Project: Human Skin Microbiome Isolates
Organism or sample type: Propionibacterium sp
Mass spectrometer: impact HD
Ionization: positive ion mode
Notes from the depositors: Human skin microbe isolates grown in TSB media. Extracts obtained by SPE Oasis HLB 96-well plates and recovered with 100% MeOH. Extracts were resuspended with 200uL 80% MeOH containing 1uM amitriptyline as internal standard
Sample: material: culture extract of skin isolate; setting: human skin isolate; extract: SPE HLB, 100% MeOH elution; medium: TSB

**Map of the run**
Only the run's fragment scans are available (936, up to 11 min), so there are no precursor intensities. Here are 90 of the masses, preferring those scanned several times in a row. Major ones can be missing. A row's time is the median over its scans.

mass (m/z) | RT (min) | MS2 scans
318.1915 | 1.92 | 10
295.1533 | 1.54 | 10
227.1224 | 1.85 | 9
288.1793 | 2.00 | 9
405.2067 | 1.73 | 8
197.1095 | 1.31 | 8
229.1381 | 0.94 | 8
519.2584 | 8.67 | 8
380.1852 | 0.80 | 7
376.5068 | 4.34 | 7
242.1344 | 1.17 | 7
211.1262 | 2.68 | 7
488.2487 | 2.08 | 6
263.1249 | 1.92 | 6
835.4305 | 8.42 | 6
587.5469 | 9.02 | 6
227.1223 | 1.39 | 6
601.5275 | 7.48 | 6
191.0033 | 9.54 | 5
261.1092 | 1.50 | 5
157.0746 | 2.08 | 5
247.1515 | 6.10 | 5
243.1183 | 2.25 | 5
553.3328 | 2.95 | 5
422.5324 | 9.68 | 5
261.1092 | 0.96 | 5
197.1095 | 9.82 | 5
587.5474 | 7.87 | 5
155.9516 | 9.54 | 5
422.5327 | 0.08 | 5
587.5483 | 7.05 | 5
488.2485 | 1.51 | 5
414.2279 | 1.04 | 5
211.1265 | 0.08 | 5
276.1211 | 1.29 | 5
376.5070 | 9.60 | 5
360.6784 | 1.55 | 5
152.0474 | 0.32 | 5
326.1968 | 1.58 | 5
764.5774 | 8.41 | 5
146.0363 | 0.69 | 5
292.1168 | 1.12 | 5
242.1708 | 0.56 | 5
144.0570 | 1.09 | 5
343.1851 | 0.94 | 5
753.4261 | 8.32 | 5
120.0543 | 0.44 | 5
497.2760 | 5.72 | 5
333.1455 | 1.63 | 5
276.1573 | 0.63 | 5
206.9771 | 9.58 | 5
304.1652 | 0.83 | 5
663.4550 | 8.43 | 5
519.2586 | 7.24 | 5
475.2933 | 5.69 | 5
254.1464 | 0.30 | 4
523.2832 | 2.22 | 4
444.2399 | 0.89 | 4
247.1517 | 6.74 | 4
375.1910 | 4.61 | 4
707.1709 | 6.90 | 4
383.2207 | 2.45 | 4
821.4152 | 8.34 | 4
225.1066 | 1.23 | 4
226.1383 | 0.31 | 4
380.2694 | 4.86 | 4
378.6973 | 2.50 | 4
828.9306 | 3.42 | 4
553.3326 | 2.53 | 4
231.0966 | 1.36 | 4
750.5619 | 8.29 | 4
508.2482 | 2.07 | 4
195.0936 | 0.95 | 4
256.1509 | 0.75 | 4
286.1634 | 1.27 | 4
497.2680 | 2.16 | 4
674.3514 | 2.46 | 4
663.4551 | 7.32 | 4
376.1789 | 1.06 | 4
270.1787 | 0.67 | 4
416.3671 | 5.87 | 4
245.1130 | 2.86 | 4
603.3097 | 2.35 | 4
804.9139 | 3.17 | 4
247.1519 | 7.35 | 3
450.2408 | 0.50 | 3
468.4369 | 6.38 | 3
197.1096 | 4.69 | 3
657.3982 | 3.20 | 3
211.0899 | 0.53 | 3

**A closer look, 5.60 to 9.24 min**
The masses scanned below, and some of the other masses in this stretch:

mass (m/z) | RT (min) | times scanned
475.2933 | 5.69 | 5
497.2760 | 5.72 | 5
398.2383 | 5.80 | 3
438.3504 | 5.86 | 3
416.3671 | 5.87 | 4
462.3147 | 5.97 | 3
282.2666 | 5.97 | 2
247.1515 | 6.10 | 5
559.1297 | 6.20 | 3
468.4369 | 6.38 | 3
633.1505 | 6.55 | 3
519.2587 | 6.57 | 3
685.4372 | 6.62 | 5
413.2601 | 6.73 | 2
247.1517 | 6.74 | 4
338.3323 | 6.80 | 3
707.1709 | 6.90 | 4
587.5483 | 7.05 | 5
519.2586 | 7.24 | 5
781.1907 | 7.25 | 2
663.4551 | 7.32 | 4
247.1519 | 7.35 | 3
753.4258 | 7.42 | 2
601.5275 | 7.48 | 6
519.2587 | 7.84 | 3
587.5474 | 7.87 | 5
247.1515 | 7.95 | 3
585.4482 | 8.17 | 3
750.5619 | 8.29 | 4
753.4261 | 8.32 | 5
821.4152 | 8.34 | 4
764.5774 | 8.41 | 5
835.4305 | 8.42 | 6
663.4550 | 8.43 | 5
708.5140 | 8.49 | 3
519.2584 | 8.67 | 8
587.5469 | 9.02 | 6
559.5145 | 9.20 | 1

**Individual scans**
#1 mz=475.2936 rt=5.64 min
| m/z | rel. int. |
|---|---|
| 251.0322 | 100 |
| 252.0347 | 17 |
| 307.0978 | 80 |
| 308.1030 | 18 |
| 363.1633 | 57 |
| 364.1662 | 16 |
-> Ion formula probably C26H35N8O+. Another ion of the same compound would help confirm this. Some main peaks are unassigned, so the spectrum may be mixed.

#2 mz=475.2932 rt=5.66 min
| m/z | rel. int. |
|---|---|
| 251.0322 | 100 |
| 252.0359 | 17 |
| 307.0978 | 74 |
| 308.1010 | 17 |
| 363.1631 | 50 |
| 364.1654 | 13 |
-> Ion formula probably C26H35N8O+. Another ion of the same compound would help confirm this. Some main peaks are unassigned, so the spectrum may be mixed.

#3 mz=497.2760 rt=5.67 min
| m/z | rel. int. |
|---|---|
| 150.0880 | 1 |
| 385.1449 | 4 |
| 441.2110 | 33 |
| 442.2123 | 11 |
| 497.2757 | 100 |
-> Ion formula probably C26H34N8NaO+. This scan alone may not settle the call.

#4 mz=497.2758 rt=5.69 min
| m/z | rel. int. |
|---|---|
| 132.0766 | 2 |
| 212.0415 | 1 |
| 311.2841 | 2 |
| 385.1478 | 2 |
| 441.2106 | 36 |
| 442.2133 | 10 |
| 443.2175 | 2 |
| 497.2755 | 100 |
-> Ion formula probably C26H34N8NaO+. This scan alone may not settle the call.

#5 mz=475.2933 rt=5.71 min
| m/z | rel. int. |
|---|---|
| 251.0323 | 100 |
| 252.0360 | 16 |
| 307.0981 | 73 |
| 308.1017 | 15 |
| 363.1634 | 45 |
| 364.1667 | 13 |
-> Ion formula probably C26H35N8O+. Another ion of the same compound would help confirm this. Some main peaks are unassigned, so the spectrum may be mixed.

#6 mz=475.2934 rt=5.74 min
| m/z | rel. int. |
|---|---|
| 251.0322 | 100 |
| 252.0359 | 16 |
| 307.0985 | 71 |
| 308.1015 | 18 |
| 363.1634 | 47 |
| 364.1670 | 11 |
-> Ion formula probably C26H35N8O+. Another ion of the same compound would help confirm this. Some main peaks are unassigned, so the spectrum may be mixed.

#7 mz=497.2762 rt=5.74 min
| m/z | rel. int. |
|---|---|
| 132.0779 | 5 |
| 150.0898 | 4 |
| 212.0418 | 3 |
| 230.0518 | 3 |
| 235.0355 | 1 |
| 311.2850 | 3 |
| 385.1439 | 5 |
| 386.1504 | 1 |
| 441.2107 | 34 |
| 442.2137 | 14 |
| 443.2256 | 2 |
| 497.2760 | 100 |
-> Ion formula probably C26H34N8NaO+. This scan alone may not settle the call.

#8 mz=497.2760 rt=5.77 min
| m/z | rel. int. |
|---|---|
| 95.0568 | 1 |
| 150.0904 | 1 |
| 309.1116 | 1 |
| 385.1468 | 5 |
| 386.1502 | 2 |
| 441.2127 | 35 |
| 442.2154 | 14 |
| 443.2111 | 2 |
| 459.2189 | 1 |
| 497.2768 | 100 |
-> Ion formula probably C26H34N8NaO+. This scan alone may not settle the call.

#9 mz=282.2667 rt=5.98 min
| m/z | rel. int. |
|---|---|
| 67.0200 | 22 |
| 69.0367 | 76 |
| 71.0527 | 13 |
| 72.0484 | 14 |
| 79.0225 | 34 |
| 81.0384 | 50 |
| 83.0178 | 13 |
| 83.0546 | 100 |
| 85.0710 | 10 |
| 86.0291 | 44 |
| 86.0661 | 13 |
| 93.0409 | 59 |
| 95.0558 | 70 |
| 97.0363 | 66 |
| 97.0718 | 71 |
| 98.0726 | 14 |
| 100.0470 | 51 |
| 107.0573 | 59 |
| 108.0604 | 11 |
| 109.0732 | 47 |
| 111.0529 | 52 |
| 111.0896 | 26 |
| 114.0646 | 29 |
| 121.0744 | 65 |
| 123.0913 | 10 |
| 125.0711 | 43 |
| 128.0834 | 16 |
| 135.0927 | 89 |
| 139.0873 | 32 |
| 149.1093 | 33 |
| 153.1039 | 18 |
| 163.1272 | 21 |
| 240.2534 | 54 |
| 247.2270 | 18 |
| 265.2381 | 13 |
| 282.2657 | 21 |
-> Fragments with one fitting formula: 123.0913 C7H11N2+.

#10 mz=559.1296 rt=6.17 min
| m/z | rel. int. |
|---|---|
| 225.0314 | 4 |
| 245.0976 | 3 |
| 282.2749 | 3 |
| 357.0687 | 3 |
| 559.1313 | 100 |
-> Ion formula probably C26H25ClN6NaO3S+. This scan alone may not settle the call.
Ranked candidates for C26H25ClN6O3S [M+Na]+: N#CCCN(C1CCCC1)S(=O)(=O)c1ccc(Nc2ncc3c(n2)-c2ccc(Cl)cc2NC(=O)C3)cc1: 8%; [C-]#[N+]CCN(C1CCCC1)S(=O)(=O)c1ccc(Nc2ncc3c(n2)-c2ccc(Cl)cc2NC(=O)C3)cc1: 3%; something else: 89%

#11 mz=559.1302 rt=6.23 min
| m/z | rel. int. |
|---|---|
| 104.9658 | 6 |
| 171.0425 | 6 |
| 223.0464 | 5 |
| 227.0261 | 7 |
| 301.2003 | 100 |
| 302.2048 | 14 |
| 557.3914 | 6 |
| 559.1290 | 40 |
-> Ion formula probably C26H25ClN6NaO3S+. This scan alone may not settle the call.

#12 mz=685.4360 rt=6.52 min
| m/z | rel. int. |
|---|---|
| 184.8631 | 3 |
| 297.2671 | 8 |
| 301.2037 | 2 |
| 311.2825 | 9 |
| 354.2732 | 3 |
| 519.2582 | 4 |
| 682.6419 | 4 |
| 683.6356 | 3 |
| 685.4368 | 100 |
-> Ion formula probably C42H63NaO4P+. This scan alone may not settle the call.

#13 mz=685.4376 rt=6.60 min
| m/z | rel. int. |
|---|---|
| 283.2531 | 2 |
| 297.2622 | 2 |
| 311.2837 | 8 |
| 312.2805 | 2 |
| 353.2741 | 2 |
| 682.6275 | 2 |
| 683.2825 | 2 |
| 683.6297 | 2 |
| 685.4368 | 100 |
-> Ion formula probably C42H63NaO4P+. This scan alone may not settle the call.

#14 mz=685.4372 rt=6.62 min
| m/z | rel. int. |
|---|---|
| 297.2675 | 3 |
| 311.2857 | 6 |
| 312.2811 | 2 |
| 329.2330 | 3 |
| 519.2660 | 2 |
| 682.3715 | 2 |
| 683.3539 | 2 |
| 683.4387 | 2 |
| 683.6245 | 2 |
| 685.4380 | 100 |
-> Ion formula probably C42H63NaO4P+. This scan alone may not settle the call.

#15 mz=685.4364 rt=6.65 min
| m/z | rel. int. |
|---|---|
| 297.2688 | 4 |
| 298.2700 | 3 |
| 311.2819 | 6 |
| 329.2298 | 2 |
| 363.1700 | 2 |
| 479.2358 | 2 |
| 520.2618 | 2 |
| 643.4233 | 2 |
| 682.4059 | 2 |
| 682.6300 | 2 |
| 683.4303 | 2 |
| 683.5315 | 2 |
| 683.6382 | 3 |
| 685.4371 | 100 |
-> Ion formula probably C42H63NaO4P+. This scan alone may not settle the call.

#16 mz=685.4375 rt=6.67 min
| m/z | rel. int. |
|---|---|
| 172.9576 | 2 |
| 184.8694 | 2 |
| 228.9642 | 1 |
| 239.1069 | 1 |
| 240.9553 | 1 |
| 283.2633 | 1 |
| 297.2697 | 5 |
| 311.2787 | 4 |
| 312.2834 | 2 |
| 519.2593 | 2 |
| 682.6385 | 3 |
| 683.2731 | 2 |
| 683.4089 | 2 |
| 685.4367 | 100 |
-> Ion formula probably C42H63NaO4P+. This scan alone may not settle the call.

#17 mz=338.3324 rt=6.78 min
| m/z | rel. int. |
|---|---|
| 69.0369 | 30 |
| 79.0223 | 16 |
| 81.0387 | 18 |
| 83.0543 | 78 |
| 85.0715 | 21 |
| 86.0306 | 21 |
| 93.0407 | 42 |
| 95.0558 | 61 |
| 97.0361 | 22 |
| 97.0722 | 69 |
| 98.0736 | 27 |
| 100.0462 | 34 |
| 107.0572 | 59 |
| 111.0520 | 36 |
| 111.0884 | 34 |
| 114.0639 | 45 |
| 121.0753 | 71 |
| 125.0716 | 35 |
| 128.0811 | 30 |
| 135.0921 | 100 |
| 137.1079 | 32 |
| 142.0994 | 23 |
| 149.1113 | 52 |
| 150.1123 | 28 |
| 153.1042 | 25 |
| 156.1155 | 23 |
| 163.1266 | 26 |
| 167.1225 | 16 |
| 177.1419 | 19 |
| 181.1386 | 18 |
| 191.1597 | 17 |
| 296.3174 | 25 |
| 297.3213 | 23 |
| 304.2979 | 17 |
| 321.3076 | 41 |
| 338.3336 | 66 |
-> Fragments with one fitting formula: 137.1079 C8H13N2+, 135.0921 C8H11N2+.

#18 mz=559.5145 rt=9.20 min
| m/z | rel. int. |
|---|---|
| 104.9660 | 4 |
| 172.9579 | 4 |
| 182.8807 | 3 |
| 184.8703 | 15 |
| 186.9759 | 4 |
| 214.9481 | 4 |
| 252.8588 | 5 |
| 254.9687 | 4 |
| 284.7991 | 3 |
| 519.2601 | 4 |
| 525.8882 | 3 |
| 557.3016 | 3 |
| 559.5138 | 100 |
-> Likely inorganic or metal-containing ion.

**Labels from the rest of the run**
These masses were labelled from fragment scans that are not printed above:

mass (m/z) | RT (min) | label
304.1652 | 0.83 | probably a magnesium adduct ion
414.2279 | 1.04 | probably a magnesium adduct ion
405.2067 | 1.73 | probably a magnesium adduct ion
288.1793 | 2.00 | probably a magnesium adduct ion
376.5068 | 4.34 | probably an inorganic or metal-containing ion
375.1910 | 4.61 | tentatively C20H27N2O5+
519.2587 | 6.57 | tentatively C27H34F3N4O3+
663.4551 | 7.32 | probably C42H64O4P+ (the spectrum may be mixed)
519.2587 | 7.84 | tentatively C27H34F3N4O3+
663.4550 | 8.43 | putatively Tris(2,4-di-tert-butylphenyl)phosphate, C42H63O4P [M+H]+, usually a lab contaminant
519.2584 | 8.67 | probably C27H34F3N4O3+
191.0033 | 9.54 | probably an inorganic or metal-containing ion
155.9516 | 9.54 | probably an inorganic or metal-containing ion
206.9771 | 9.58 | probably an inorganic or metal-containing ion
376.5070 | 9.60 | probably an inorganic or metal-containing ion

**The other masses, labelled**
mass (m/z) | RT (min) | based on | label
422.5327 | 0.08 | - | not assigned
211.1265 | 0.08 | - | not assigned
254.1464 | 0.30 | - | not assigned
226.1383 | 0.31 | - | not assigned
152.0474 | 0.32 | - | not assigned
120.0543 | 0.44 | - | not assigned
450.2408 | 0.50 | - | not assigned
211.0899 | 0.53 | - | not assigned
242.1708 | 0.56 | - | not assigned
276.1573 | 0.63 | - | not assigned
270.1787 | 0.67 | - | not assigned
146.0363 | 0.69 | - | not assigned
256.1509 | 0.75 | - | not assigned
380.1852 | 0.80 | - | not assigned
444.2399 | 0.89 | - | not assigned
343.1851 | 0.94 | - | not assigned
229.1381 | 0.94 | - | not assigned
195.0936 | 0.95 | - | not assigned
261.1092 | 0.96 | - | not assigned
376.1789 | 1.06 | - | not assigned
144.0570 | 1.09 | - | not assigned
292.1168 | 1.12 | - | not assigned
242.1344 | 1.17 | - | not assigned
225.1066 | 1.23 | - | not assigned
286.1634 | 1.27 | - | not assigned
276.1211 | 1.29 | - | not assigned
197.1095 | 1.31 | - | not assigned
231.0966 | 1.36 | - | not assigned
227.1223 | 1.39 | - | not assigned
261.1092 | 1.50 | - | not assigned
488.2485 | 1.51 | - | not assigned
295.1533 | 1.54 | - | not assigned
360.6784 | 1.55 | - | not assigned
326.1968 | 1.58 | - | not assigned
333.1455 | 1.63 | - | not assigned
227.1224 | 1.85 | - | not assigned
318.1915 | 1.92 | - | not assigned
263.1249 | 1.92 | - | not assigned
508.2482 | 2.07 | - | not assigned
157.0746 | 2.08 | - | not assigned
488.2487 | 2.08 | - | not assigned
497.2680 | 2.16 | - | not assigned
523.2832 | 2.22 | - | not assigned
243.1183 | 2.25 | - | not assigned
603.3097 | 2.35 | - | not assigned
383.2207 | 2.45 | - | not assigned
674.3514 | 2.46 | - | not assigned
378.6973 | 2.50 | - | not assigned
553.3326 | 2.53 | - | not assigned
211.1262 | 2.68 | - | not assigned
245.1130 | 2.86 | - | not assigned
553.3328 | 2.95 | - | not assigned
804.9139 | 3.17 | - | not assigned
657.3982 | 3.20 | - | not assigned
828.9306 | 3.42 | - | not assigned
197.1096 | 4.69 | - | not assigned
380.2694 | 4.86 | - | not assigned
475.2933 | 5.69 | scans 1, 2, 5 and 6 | tentatively C26H35N8O+ (the spectrum may be mixed)
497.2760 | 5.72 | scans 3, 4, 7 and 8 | tentatively C26H34N8NaO+
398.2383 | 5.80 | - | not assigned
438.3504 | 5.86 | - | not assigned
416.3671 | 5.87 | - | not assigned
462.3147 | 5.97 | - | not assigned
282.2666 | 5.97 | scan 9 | not assigned
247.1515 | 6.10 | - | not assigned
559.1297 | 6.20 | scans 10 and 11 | tentatively C26H25ClN6NaO3S+
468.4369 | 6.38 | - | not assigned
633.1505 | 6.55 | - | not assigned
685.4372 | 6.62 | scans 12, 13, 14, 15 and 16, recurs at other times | tentatively C42H63NaO4P+ (perhaps background, or a peak's tail)
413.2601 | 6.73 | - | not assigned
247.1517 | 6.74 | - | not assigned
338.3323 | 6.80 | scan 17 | not assigned
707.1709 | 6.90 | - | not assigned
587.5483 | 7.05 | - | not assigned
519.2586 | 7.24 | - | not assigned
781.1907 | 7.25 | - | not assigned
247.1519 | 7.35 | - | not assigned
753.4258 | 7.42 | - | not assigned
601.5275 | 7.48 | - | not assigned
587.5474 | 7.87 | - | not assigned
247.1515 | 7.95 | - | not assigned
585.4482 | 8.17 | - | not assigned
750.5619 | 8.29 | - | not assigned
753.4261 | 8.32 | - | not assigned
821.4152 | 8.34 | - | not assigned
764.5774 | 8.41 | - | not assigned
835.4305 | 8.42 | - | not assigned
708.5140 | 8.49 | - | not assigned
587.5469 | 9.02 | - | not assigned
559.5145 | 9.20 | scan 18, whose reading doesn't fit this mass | not assigned
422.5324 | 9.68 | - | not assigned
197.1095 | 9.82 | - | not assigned